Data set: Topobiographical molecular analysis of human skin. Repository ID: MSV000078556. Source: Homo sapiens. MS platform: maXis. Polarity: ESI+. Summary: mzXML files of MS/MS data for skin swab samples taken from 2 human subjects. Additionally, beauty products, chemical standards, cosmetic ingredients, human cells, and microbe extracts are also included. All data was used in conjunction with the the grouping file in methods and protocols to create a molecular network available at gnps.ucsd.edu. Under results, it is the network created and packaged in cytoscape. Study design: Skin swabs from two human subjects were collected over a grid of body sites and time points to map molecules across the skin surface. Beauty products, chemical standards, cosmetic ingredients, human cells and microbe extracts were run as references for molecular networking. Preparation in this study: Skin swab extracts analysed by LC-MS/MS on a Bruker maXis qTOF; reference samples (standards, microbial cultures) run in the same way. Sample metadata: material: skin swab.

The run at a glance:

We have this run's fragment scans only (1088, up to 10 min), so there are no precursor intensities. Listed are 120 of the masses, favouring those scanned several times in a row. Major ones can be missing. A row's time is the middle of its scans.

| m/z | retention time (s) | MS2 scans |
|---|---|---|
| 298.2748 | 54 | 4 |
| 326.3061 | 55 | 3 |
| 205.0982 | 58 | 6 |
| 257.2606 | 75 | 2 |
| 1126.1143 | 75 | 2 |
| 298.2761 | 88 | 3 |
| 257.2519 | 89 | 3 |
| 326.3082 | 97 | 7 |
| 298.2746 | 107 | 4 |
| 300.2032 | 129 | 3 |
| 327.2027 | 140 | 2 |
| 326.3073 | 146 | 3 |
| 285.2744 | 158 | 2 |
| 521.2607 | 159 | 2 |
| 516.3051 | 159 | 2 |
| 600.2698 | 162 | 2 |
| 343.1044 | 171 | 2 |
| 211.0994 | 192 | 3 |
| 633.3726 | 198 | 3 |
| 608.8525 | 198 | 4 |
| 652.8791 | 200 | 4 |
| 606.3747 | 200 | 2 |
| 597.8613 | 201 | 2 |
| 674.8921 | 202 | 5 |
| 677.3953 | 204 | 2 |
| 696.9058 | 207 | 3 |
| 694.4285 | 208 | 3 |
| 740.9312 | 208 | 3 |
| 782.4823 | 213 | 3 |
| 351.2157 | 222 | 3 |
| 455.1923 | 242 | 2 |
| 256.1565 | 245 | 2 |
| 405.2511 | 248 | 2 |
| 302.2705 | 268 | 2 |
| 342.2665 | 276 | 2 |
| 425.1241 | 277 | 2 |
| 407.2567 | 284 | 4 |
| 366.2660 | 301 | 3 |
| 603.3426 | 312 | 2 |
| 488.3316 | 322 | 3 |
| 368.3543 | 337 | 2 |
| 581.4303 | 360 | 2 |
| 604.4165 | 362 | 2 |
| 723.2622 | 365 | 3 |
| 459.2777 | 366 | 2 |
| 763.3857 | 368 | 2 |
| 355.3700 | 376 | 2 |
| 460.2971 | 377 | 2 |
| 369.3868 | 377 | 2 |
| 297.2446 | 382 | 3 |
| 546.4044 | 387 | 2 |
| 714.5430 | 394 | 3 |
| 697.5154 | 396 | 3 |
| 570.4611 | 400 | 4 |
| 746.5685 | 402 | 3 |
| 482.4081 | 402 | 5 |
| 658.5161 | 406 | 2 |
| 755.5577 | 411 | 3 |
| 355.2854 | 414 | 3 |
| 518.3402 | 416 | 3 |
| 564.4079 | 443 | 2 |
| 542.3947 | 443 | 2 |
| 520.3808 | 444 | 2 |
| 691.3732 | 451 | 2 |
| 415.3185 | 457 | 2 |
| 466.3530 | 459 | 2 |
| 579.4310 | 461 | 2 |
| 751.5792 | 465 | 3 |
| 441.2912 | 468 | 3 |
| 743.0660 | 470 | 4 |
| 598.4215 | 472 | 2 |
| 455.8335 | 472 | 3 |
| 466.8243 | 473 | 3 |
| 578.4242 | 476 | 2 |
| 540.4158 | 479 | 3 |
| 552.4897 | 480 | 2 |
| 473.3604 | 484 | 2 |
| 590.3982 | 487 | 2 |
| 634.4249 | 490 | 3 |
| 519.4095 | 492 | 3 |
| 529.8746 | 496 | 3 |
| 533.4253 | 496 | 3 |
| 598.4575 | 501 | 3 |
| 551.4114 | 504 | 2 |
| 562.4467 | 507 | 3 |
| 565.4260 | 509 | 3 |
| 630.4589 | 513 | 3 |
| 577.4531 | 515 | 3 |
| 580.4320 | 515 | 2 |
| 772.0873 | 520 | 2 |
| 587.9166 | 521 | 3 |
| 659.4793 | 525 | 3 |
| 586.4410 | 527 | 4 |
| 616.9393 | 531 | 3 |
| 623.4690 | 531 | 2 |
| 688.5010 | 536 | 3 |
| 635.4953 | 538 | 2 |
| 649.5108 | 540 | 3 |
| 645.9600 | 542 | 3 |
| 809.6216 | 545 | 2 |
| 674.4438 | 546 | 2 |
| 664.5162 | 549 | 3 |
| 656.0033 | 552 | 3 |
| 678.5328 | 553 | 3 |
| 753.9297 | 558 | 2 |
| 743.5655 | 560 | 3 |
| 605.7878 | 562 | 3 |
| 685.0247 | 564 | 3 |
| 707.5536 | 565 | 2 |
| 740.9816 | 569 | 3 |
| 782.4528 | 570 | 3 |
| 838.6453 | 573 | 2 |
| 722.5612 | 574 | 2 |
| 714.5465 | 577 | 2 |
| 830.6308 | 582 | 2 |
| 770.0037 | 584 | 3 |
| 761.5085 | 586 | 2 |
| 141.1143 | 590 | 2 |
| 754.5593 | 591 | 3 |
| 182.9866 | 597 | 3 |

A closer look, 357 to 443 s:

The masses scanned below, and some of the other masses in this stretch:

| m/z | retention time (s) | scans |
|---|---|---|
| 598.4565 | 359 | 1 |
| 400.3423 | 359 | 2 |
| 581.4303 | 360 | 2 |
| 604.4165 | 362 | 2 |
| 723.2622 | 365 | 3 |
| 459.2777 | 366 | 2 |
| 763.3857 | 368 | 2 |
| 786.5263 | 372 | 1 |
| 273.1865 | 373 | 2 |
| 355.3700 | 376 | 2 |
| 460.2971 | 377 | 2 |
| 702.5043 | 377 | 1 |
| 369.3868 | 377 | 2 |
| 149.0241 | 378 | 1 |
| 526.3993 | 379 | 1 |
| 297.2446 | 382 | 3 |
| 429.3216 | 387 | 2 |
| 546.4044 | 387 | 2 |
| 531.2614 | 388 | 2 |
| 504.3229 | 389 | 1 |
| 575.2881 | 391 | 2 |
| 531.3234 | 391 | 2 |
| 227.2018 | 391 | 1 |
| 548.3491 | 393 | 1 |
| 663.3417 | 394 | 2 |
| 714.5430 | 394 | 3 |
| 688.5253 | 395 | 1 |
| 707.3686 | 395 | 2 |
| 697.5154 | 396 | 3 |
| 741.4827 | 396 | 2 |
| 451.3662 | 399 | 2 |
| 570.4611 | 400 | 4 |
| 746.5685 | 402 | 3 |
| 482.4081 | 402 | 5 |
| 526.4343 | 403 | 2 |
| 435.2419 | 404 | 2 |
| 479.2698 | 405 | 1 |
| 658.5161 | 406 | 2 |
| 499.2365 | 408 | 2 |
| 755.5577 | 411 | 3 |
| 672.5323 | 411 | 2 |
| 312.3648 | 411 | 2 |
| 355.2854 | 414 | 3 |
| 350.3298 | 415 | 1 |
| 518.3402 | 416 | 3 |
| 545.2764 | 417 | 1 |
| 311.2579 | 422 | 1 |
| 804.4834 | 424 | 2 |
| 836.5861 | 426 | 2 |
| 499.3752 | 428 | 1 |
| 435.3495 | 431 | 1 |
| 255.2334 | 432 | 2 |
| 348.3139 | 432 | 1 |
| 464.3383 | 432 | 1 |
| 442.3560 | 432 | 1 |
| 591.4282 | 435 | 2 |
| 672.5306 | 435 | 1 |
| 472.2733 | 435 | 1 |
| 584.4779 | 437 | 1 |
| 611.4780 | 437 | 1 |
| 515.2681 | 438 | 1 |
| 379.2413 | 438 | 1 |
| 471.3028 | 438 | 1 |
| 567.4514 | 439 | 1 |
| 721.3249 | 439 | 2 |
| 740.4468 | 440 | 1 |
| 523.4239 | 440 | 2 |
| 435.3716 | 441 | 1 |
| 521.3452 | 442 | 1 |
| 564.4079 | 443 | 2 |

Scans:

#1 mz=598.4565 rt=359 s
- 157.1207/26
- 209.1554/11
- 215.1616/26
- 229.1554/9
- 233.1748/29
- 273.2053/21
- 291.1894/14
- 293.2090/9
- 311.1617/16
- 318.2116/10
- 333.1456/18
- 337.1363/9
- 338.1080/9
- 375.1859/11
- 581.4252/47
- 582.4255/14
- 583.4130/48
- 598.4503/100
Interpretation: Tentative composition C30H64NO10+. Another ion of the same compound would help confirm this. (p = 0.62).
Peak assignments:
157.1207 = C9H17O2+
215.1616 = C12H23O3+
229.1554 = C16H21O+
233.1748 = C12H25O4+
273.2053 = C15H29O4+
293.2090 = C18H29O3+
581.4252 = C30H61O10+ (loss of NH3)
598.4503 = C30H64NO10+ precursor

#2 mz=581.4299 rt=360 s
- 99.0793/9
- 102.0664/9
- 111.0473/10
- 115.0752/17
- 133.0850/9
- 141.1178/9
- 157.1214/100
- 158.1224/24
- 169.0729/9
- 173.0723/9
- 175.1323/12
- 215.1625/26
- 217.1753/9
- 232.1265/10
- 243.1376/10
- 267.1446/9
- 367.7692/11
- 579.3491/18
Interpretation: C30H61O10+; most likely C30H60O10 as [M+H]+. No structure assigned. This scan alone may not settle the call. (p = 0.79).
Peak assignments:
99.0793 = C6H11O+
115.0752 = C6H11O2+
133.0850 = C6H13O3+
157.1214 = C9H17O2+
175.1323 = C9H19O3+
215.1625 = C12H23O3+
243.1376 = C16H19O2+
267.1446 = C11H23O7+
Structure candidates, most likely first:
C=CCOCC(C)OCC(C)OCC(C)OCC(C)OCC(C)OCC(C)OCC(C)OCC(C)OCC(C)O as [M+H]+ (in silico) 0.11
C=CCOC(C)COC(C)COC(C)COC(C)COC(C)COC(C)COC(C)COC(C)COC(C)CO as [M+H]+ (in silico) 0.04
PPG (10), CC(O)COC(C)COC(C)COC(C)COC(C)COC(C)COC(C)COC(C)COC(C)COC(C)CO as [M+H-H2O]+ 0.03
not listed 0.82

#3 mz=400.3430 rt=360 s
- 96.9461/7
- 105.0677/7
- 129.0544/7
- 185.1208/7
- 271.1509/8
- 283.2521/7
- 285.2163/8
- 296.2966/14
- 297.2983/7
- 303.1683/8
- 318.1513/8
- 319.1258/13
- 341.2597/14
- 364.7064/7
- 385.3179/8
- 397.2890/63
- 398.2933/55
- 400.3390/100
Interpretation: Tentative composition C23H46NO4+. Some main peaks are unassigned, so the spectrum may be mixed.

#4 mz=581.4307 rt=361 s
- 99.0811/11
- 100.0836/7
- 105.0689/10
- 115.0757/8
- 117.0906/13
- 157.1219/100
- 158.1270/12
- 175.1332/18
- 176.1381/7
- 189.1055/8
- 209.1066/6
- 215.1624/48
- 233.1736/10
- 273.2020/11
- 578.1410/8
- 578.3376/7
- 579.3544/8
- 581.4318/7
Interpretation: C30H61O10+; most likely C30H60O10 as [M+H]+. No structure assigned. (p = 0.79). Likely class: Organooxygen compounds.
Peak assignments:
99.0811 = C6H11O+
105.0689 = C8H9+
115.0757 = C6H11O2+
117.0906 = C6H13O2+
157.1219 = C9H17O2+
175.1332 = C9H19O3+
215.1624 = C12H23O3+
233.1736 = C12H25O4+
273.2020 = C15H29O4+
Structure candidates, most likely first:
C=CCOCC(C)OCC(C)OCC(C)OCC(C)OCC(C)OCC(C)OCC(C)OCC(C)OCC(C)O as [M+H]+ (in silico) 0.13
C=CCOC(C)COC(C)COC(C)COC(C)COC(C)COC(C)COC(C)COC(C)COC(C)CO as [M+H]+ (in silico) 0.04
PPG (10), CC(O)COC(C)COC(C)COC(C)COC(C)COC(C)COC(C)COC(C)COC(C)COC(C)CO as [M+H-H2O]+ 0.03
not listed 0.80

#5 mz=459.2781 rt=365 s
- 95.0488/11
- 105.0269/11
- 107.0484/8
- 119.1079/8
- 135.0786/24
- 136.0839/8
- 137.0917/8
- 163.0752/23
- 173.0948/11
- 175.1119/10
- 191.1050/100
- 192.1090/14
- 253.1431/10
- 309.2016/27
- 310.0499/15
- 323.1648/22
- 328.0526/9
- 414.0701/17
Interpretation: Tentative composition C27H39O6+. This scan alone may not settle the call. (p = 0.65).
Peak assignments:
95.0488 = C6H7O+
107.0484 = C7H7O+
119.1079 = C6H15O2+
135.0786 = C9H11O+
163.0752 = C10H11O2+
173.0948 = C12H13O+
175.1119 = C12H15O+
191.1050 = C12H15O2+
253.1431 = C14H21O4+
309.2016 = C18H29O4+ (loss of C9H10O2)
Structure candidates for C27H38O6 [M+H]+, most likely first:
CCCCOCCOCC(O)COc1ccc(C(C)(C)c2ccc(OCC3CO3)cc2)cc1 0.35
not listed 0.65

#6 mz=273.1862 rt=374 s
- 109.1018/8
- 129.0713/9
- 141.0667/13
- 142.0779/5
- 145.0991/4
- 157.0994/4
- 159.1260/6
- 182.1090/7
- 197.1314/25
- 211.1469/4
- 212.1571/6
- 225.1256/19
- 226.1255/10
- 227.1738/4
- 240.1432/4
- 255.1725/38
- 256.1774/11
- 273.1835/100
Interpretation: [M+H]+ of C18H24O2; best candidate, uncertain: Galaxolidone, CC1COC(=O)c2cc3c(cc21)C(C)(C)C(C)C3(C)C. (p = 0.52).
Peak assignments:
109.1018 = C8H13+ (loss of C10H12O2)
145.0991 = C11H13+ (loss of C7H12O2)
157.0994 = C12H13+ (loss of C6H12O2)
197.1314 = C15H17+ (loss of C3H8O2)
211.1469 = C16H19+ (loss of C2H6O2)
225.1256 = C16H17O+
255.1725 = C18H23O+ (loss of H2O)
273.1835 = C18H25O2+ precursor
Structure candidates for C18H24O2 [M+H]+, most likely first:
Galaxolidone, CC1COC(=O)c2cc3c(cc21)C(C)(C)C(C)C3(C)C 0.52
not listed 0.48

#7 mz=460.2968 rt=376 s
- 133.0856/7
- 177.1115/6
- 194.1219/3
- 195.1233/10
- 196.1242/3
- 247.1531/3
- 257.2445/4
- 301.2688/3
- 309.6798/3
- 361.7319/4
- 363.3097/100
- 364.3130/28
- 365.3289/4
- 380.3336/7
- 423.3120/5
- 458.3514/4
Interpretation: [M+NH4]+ of C20H42O8S; a weak lead is CCCCCCCCCCCCOCCOCCOCCOCCOS(=O)(=O)O or something close to it. (p = 0.60). Likely class: Organic sulfuric acids and derivatives.
Peak assignments:
133.0856 = C6H13O3+
177.1115 = C8H17O4+
195.1233 = C8H19O5+
257.2445 = C16H33O2+
363.3097 = C20H43O5+ (loss of H3NO3S)

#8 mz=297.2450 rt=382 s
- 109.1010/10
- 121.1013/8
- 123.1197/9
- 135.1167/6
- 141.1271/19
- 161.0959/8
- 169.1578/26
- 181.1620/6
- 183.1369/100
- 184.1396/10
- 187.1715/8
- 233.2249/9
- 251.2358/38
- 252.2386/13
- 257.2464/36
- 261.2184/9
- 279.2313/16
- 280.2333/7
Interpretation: C18H33O3+; most likely C18H32O3 as [M+H]+. No structure assigned. (p = 0.70).
Peak assignments:
109.1010 = C8H13+ (loss of C10H20O3)
121.1013 = C9H13+ (loss of C9H20O3)
135.1167 = C10H15+ (loss of C8H18O3)
141.1271 = C9H17O+ (loss of C9H16O2)
161.0959 = C11H13O+
169.1578 = C11H21O+ (loss of C7H12O2)
183.1369 = C11H19O2+ (loss of C7H14O)
233.2249 = C17H29+ (loss of CH2O2 + H2O)
251.2358 = C17H31O+ (loss of CH2O2)
261.2184 = C18H29O+ (loss of 2 H2O)
279.2313 = C18H31O2+ (loss of H2O)

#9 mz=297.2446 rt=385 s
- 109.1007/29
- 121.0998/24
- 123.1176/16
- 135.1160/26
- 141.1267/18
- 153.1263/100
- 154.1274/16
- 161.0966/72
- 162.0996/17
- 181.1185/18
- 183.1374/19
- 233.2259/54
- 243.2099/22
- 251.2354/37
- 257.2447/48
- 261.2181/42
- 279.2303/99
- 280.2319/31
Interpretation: Tentative composition C18H33O3+. This scan alone may not settle the call. (p = 0.55).
Peak assignments:
109.1007 = C8H13+ (loss of C10H20O3)
121.0998 = C9H13+ (loss of C9H20O3)
123.1176 = C9H15+ (loss of C9H18O3)
135.1160 = C10H15+ (loss of C8H18O3)
141.1267 = C9H17O+ (loss of C9H16O2)
153.1263 = C10H17O+ (loss of C8H16O2)
161.0966 = C11H13O+
183.1374 = C11H19O2+ (loss of C7H14O)
233.2259 = C17H29+ (loss of CH2O2 + H2O)
243.2099 = C18H27+ (loss of 3 H2O)
251.2354 = C17H31O+ (loss of CH2O2)
261.2181 = C18H29O+ (loss of 2 H2O)
279.2303 = C18H31O2+ (loss of H2O)

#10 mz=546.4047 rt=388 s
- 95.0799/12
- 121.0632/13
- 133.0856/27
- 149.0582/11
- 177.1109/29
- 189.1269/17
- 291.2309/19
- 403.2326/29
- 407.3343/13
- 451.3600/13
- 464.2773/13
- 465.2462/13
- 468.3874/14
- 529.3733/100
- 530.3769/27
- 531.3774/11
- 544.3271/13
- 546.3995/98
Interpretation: Tentative composition C29H56NO8+. This scan alone may not settle the call. (p = 0.70).
Peak assignments:
121.0632 = C8H9O+
149.0582 = C9H9O2+
189.1269 = C13H17O+
291.2309 = C19H31O2+
403.2326 = C20H35O8+ (loss of C9H21N)
407.3343 = C22H47O6+ (loss of C7H9NO2)
451.3600 = C24H51O7+ (loss of C5H5NO)
529.3733 = C29H53O8+ (loss of NH3)
546.3995 = C29H56NO8+ precursor

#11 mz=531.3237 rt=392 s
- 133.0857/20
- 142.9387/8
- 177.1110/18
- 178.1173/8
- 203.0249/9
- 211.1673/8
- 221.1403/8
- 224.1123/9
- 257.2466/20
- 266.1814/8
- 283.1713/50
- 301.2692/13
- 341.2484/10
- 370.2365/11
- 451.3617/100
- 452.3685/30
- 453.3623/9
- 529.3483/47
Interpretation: [M+H]+ of C24H50O10S; a weak lead is CCCCCCCCCCCCOCCOCCOCCOCCOCCOCCOS(=O)(=O)O or something close to it. (p = 0.60). Likely class: Organic sulfuric acids and derivatives. This scan alone may not settle the call.
Peak assignments:
133.0857 = C6H13O3+
177.1110 = C8H17O4+
211.1673 = C13H23O2+
257.2466 = C16H33O2+
301.2692 = C18H37O3+
451.3617 = C24H51O7+ (loss of SO3)

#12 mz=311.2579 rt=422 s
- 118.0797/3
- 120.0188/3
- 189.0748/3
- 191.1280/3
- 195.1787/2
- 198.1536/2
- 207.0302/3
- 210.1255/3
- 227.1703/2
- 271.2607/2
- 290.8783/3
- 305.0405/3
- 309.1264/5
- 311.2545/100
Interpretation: Tentative composition C19H35O3+. This scan alone may not settle the call.

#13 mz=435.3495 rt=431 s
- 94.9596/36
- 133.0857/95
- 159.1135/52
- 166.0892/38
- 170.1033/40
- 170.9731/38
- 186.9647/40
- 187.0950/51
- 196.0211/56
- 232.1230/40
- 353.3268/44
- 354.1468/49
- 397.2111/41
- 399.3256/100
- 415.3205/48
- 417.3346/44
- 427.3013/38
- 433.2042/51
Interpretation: Tentative composition C27H47O4+. Some main peaks are unassigned, so the spectrum may be mixed.

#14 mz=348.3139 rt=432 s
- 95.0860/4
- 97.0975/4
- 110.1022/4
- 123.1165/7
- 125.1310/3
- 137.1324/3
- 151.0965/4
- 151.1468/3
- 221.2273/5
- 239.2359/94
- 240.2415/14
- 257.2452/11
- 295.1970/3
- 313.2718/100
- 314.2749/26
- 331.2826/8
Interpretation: A weak lead: MG 16:0, C19H38O4, [M+NH4]+. (p = 0.53).
Peak assignments:
123.1165 = C9H15+
221.2273 = C16H29+
239.2359 = C16H31O+
257.2452 = C16H33O2+ (loss of C3H9NO2)
313.2718 = C19H37O3+ (loss of H2O + NH3)
331.2826 = C19H39O4+ (loss of NH3)

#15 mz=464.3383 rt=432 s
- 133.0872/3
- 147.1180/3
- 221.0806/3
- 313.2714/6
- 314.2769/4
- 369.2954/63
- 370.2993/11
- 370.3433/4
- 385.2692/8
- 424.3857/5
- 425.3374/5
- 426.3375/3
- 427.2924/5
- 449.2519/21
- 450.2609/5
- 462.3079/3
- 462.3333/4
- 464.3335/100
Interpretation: C25H47NNaO5+; most likely C25H47NO5 as [M+Na]+. No structure assigned. Another ion of the same compound would help confirm this. (p = 0.80).
Peak assignments:
313.2714 = C19H37O3+ (loss of C6H10NNaO2)
314.2769 = C20H37NNa+ (loss of C5H10O5)
464.3335 = C25H47NNaO5+ precursor

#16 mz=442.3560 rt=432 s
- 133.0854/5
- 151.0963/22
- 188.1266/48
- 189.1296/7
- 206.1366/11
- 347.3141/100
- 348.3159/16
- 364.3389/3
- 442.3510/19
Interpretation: Comes out with scan 15, and together they fit one molecule, C25H47NO5, as [M+Na]+ there and [M+H]+ here. So this ion is probably C25H48NO5+.
Peak assignments:
151.0963 = C6H15O4+
188.1266 = C9H18NO3+
206.1366 = C9H20NO4+
347.3141 = C20H43O4+ (loss of C5H5NO)
442.3510 = C25H48NO5+ precursor

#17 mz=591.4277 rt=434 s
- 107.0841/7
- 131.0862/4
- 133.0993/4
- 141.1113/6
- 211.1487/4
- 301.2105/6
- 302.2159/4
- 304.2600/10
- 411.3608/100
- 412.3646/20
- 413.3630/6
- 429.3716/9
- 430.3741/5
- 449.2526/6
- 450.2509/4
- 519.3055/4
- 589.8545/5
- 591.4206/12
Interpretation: Tentative composition C35H59O7+. This scan alone may not settle the call. (p = 0.78).
Peak assignments:
107.0841 = C8H11+
131.0862 = C10H11+
133.0993 = C10H13+
211.1487 = C16H19+
411.3608 = C29H47O+ (loss of C6H12O6)
429.3716 = C29H49O2+ (loss of C6H10O5)
449.2526 = C25H37O7+ (loss of C10H22)
591.4206 = C35H59O7+ precursor

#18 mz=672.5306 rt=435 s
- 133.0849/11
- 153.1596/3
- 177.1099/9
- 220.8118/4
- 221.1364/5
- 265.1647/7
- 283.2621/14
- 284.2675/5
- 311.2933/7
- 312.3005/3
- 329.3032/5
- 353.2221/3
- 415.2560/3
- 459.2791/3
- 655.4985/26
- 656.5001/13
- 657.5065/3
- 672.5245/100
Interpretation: Tentative composition C34H74NO11+. This scan alone may not settle the call. (p = 0.71).
Peak assignments:
133.0849 = C6H13O3+
177.1099 = C8H17O4+
221.1364 = C10H21O5+
265.1647 = C12H25O6+
283.2621 = C18H35O2+
311.2933 = C20H39O2+
329.3032 = C20H41O3+
415.2560 = C18H39O10+
459.2791 = C20H43O11+
655.4985 = C34H71O11+ (loss of NH3)
672.5245 = C34H74NO11+ precursor

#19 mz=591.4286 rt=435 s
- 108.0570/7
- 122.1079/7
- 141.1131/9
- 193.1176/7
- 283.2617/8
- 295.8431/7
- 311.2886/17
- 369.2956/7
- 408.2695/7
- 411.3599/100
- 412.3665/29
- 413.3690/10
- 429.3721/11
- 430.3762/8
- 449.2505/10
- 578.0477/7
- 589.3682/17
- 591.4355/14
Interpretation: C35H59O7+; most likely C35H58O7 as [M+H]+. No structure assigned. This scan alone may not settle the call. (p = 0.73).
Peak assignments:
283.2617 = C18H35O2+
369.2956 = C22H41O4+
411.3599 = C29H47O+ (loss of C6H12O6)
429.3721 = C29H49O2+ (loss of C6H10O5)
449.2505 = C25H37O7+ (loss of C10H22)
Structure candidates for C35H58O7 [M+H]+, most likely first:
CCC(CCC(C)C1CCC2C3C(=O)C=C4CC(OC5OC(CO)C(O)C(O)C5O)CCC4(C)C3CCC12C)C(C)C 0.33
not listed 0.67

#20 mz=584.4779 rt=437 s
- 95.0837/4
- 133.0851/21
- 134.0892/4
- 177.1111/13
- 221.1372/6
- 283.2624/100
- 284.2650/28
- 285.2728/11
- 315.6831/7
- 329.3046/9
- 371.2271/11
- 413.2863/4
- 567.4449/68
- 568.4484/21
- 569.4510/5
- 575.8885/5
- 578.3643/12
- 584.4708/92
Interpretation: C30H66NO9+; most likely C30H62O9 as [M+NH4]+. No structure assigned. This scan alone may not settle the call. (p = 0.72).
Peak assignments:
95.0837 = C7H11+
133.0851 = C6H13O3+
177.1111 = C8H17O4+
221.1372 = C10H21O5+
283.2624 = C18H35O2+
371.2271 = C16H35O9+
567.4449 = C30H63O9+ (loss of NH3)
584.4708 = C30H66NO9+ precursor
Structure candidates for C30H62O9 [M+NH4]+, most likely first:
CCCCCCCCCCCCCCOCCOCCOCCOCCOCCOCCOCCOCCO 0.49
not listed 0.51

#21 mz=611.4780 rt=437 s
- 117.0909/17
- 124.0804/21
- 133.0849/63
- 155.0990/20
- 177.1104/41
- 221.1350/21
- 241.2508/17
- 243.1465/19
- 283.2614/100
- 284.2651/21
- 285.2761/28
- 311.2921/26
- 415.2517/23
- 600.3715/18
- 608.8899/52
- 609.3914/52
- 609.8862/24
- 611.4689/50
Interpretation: Tentative composition C32H67O10+. This scan alone may not settle the call. (p = 0.69).
Peak assignments:
117.0909 = C6H13O2+
133.0849 = C6H13O3+
177.1104 = C8H17O4+
221.1350 = C10H21O5+
241.2508 = C16H33O+
283.2614 = C18H35O2+
285.2761 = C18H37O2+
311.2921 = C20H39O2+
415.2517 = C18H39O10+ (loss of C14H28)
611.4689 = C32H67O10+ precursor
Structure candidates for C32H66O10 [M+H]+, most likely first:
CCCCCCCCCCCCCCOCCOCCOCCOCCOCCOCCOCCOCCOCCO 0.26
CCCCCCCCCCCCOCCCCOCCOCCOCCOCCOCCOCCOCCOCCO 0.03
not listed 0.71

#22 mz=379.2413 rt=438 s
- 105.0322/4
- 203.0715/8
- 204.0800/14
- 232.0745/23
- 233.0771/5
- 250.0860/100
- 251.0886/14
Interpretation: Likely Octocrylene, CCCCC(CC)COC(=O)C(C#N)=C(c1ccccc1)c1ccccc1 (C24H27NO2, [M+NH4]+). (p = 0.78). Likely class: Benzene and substituted derivatives.
Peak assignments:
204.0800 = C15H10N+ (piece *C(C#N)=C(c1ccccc1)c1ccccc1)
250.0860 = C16H12NO2+ (piece *OC(=O)C(C#N)=C(c1ccccc1)c1ccccc1)
Structure candidates for C24H27NO2 [M+NH4]+, most likely first:
Octocrylene, CCCCC(CC)COC(=O)C(C#N)=C(c1ccccc1)c1ccccc1 0.78
octan-2-yl 2-cyano-3,3-diphenylprop-2-enoate, CCCCCCC(C)OC(=O)C(C#N)=C(c1ccccc1)c1ccccc1 0.04
not listed 0.18

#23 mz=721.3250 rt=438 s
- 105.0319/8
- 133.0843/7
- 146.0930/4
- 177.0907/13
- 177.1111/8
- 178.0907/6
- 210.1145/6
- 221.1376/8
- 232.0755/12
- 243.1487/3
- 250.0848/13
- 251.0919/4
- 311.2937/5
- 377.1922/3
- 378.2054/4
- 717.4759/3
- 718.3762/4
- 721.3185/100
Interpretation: Tentative composition C38H50NaO12+. This scan alone may not settle the call. (p = 0.71).
Peak assignments:
133.0843 = C6H13O3+
177.0907 = C11H13O2+
177.1111 = C8H17O4+
221.1376 = C10H21O5+
251.0919 = C13H15O5+
311.2937 = C20H39O2+
721.3185 = C38H50NaO12+ precursor

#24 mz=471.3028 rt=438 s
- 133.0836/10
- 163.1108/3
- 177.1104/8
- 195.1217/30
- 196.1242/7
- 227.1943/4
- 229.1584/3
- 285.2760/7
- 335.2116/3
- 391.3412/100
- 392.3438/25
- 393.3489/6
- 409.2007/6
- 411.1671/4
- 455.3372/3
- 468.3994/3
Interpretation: [M+H]+ of C22H46O8S; a weak lead is CCCCCCCCCCCCCCOCCOCCOCCOCCOS(=O)(=O)O or something close to it. (p = 0.68).
Peak assignments:
133.0836 = C6H13O3+
177.1104 = C8H17O4+
195.1217 = C8H19O5+
285.2760 = C18H37O2+ (loss of C4H10O6S)
391.3412 = C22H47O5+ (loss of SO3)

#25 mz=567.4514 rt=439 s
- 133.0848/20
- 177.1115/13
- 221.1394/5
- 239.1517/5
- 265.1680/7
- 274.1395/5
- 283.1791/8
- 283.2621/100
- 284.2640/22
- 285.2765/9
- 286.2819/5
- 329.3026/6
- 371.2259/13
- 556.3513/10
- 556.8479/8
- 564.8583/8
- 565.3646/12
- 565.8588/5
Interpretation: Elutes with scan 20, and the two masses fit one molecule, C30H62O9, as [M+NH4]+ there and [M+H]+ here. That would make the ion C30H63O9+.
Peak assignments:
133.0848 = C6H13O3+
177.1115 = C8H17O4+
221.1394 = C10H21O5+
283.2621 = C18H35O2+
285.2765 = C18H37O2+
329.3026 = C20H41O3+
371.2259 = C16H35O9+ (loss of C14H28)
Structure candidates for C30H62O9 [M+H]+, most likely first:
CCCCCCCCCCCCCCOCCOCCOCCOCCOCCOCCOCCOCCO 0.30
CC(C)(C)OCCCCCCCCCCCCOCCOCCOCCOCCOCCOCCOCCO 0.04
not listed 0.66

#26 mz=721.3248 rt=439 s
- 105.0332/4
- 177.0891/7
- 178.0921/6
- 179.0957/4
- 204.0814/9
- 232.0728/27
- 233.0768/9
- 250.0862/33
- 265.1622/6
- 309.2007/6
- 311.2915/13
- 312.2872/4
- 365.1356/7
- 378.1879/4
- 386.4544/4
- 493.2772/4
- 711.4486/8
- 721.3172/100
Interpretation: Tentative composition C38H50NaO12+. This scan alone may not settle the call.

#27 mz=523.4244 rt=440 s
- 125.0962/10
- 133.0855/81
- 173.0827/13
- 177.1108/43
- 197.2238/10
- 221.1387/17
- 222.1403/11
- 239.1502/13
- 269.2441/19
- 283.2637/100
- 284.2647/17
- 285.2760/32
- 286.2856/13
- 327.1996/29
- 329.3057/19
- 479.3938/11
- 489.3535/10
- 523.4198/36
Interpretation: C28H59O8+; most likely C28H58O8 as [M+H]+. No structure assigned. (p = 0.84). Likely class: Organooxygen compounds. This scan alone may not settle the call.
Peak assignments:
125.0962 = C8H13O+
197.2238 = C14H29+
239.1502 = C10H23O6+
269.2441 = C17H33O2+
283.2637 = C18H35O2+
285.2760 = C18H37O2+
327.1996 = C14H31O8+ (loss of C14H28)
329.3057 = C20H41O3+ (loss of C8H18O5)
479.3938 = C26H55O7+ (loss of C2H4O)
523.4198 = C28H59O8+ precursor
Structure candidates for C28H58O8 [M+H]+, most likely first:
CCCCCCCCCCCCCCOCCOCCOCCOCCOCCOCCOCCO 0.36
not listed 0.64

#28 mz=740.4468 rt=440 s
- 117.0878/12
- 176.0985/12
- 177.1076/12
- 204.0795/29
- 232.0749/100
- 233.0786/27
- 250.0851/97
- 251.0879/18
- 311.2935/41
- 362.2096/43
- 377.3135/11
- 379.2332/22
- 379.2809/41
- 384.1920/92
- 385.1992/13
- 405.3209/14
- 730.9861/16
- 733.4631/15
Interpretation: Appears at about the same time as scan 22, and together they fit one molecule, C24H27NO2, as [M+NH4]+ there and [2M+NH4]+ here. That would make the ion C48H58N3O4+.
Peak assignments:
204.0795 = C15H10N+
232.0749 = C16H10NO+
250.0851 = C16H12NO2+
311.2935 = C20H39O2+
377.3135 = C23H41N2O2+
379.2332 = C24H31N2O2+
379.2809 = C23H39O4+

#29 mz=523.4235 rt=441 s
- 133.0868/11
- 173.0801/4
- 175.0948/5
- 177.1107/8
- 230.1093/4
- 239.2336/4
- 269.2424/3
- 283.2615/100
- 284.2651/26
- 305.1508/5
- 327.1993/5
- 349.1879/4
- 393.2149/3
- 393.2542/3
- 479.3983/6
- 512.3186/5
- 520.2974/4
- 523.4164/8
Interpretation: C28H59O8+; most likely C28H58O8 as [M+H]+. No structure assigned. This scan alone may not settle the call. (p = 0.86).
Peak assignments:
175.0948 = C8H15O4+
283.2615 = C18H35O2+
327.1993 = C14H31O8+ (loss of C14H28)
523.4164 = C28H59O8+ precursor
Structure candidates for C28H58O8 [M+H]+, most likely first:
CCCCCCCCCCCCCCOCCOCCOCCOCCOCCOCCOCCO 0.36
not listed 0.64

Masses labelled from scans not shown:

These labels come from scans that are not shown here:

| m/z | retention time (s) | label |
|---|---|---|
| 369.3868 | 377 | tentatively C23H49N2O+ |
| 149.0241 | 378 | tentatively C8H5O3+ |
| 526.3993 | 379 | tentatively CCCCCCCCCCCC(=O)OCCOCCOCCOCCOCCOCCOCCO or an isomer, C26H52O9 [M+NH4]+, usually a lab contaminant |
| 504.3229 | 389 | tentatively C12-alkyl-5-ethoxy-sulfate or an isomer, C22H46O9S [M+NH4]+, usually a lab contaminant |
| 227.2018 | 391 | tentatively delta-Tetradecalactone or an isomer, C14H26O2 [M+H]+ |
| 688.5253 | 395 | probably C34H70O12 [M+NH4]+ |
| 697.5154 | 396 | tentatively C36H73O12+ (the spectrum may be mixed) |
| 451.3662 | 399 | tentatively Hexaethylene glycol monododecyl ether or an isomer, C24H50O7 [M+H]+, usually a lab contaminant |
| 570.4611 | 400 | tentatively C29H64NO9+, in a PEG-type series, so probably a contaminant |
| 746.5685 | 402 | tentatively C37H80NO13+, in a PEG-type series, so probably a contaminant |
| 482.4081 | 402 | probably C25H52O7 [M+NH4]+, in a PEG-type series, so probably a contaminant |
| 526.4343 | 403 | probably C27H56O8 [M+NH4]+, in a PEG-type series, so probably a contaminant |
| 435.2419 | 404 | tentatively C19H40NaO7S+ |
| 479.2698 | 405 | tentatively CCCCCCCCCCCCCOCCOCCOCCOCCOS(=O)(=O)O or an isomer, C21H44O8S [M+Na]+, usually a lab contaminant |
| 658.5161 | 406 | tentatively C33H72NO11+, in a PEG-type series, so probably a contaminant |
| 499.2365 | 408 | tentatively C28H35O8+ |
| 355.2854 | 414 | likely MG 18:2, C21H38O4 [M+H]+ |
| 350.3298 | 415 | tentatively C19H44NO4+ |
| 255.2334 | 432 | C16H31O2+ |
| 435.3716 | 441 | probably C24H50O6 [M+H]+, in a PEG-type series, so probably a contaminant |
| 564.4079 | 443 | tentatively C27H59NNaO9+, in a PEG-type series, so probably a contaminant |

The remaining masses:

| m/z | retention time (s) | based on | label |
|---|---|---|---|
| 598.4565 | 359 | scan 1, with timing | probably [M+NH4]+ of the molecule that gives 581.4303 (C30H60O10) |
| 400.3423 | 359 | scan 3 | tentatively C23H46NO4+ (the spectrum may be mixed) |
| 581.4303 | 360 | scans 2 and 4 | probably C30H60O10 [M+H]+ |
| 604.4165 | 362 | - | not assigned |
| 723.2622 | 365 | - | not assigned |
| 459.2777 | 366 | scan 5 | tentatively C27H39O6+ |
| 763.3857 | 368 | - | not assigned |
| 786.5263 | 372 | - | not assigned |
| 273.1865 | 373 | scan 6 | tentatively Galaxolidone, C18H24O2 [M+H]+, usually a lab contaminant |
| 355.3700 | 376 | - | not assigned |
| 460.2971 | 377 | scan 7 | tentatively CCCCCCCCCCCCOCCOCCOCCOCCOS(=O)(=O)O or an isomer, C20H42O8S [M+NH4]+, usually a lab contaminant |
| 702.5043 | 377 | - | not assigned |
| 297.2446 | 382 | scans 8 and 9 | probably C18H32O3 [M+H]+ |
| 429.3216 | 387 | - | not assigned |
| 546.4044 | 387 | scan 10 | tentatively C29H56NO8+ |
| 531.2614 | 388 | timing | probably [M+2Na-H]+ of the molecule that gives 504.3229 (tentatively C12-alkyl-5-ethoxy-sulfate or an isomer), usually a lab contaminant |
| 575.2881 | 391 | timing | probably [M+2Na-H]+ of the molecule that gives 531.3234 (tentatively CCCCCCCCCCCCOCCOCCOCCOCCOCCOCCOS(=O)(=O)O or an isomer), usually a lab contaminant |
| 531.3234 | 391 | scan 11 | tentatively CCCCCCCCCCCCOCCOCCOCCOCCOCCOCCOS(=O)(=O)O or an isomer, C24H50O10S [M+H]+, usually a lab contaminant |
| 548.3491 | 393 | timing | probably [M+NH4]+ of the molecule that gives 531.3234 (tentatively CCCCCCCCCCCCOCCOCCOCCOCCOCCOCCOS(=O)(=O)O or an isomer), usually a lab contaminant |
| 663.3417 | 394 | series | probably an ethoxylated polymer, one of a series with steps of C2H4O |
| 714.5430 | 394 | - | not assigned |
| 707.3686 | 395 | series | probably an ethoxylated polymer, one of a series with steps of C2H4O |
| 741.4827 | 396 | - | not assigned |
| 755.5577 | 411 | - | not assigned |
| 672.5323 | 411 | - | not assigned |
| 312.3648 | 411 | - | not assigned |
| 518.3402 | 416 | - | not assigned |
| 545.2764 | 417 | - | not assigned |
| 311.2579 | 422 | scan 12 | tentatively C19H35O3+ |
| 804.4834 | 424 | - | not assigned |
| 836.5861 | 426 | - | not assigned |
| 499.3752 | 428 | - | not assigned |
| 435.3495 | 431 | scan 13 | tentatively C27H47O4+ (the spectrum may be mixed) |
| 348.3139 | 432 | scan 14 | tentatively MG 16:0, C19H38O4 [M+NH4]+ |
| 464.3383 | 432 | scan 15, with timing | probably [M+Na]+ of the molecule that gives 442.3560 (C25H47NO5) |
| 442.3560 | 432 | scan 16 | probably C25H47NO5 [M+H]+ |
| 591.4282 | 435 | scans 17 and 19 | probably C35H58O7 [M+H]+ |
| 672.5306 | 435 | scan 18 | tentatively C34H74NO11+ |
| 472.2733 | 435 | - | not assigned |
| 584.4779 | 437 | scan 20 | probably C30H62O9 [M+NH4]+ |
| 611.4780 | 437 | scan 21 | tentatively C32H67O10+, in a PEG-type series, so probably a contaminant |
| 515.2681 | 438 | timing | probably [M+2Na-H]+ of the molecule that gives 471.3028 (tentatively CCCCCCCCCCCCCCOCCOCCOCCOCCOS(=O)(=O)O or an isomer), usually a lab contaminant |
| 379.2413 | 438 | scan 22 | likely Octocrylene, C24H27NO2 [M+NH4]+, usually a lab contaminant |
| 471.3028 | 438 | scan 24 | tentatively CCCCCCCCCCCCCCOCCOCCOCCOCCOS(=O)(=O)O or an isomer, C22H46O8S [M+H]+, usually a lab contaminant |
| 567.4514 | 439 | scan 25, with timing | probably [M+H]+ of the molecule that gives 584.4779 (C30H62O9) |
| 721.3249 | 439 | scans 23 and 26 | tentatively C38H50NaO12+ |
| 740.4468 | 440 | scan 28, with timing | probably [2M+NH4]+ of the molecule that gives 379.2413 (likely Octocrylene), usually a lab contaminant |
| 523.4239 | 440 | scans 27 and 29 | probably C28H58O8 [M+H]+, in a PEG-type series, so probably a contaminant |
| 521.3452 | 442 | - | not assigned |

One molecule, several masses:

- At 360 s, 2 masses probably come from one molecule, C30H60O10: 581.4303 [M+H]+ and 598.4565 [M+NH4]+.
- At 389 s, 2 masses probably come from one molecule, tentatively C12-alkyl-5-ethoxy-sulfate or an isomer (C22H46O9S), usually a lab contaminant: 504.3229 [M+NH4]+ and 531.2614 [M+2Na-H]+.
- At 391 s, 3 masses probably come from one molecule, tentatively CCCCCCCCCCCCOCCOCCOCCOCCOCCOCCOS(=O)(=O)O or an isomer (C24H50O10S), usually a lab contaminant: 531.3234 [M+H]+, 548.3491 [M+NH4]+ and 575.2881 [M+2Na-H]+.
- At 432 s, 2 masses probably come from one molecule, C25H47NO5: 442.3560 [M+H]+ and 464.3383 [M+Na]+.
- At 437 s, 2 masses probably come from one molecule, C30H62O9: 584.4779 [M+NH4]+ and 567.4514 [M+H]+.
- At 438 s, 2 masses probably come from one molecule, likely Octocrylene (C24H27NO2), usually a lab contaminant: 379.2413 [M+NH4]+ and 740.4468 [2M+NH4]+.
- At 438 s, 2 masses probably come from one molecule, tentatively CCCCCCCCCCCCCCOCCOCCOCCOCCOS(=O)(=O)O or an isomer (C22H46O8S), usually a lab contaminant: 471.3028 [M+H]+ and 515.2681 [M+2Na-H]+.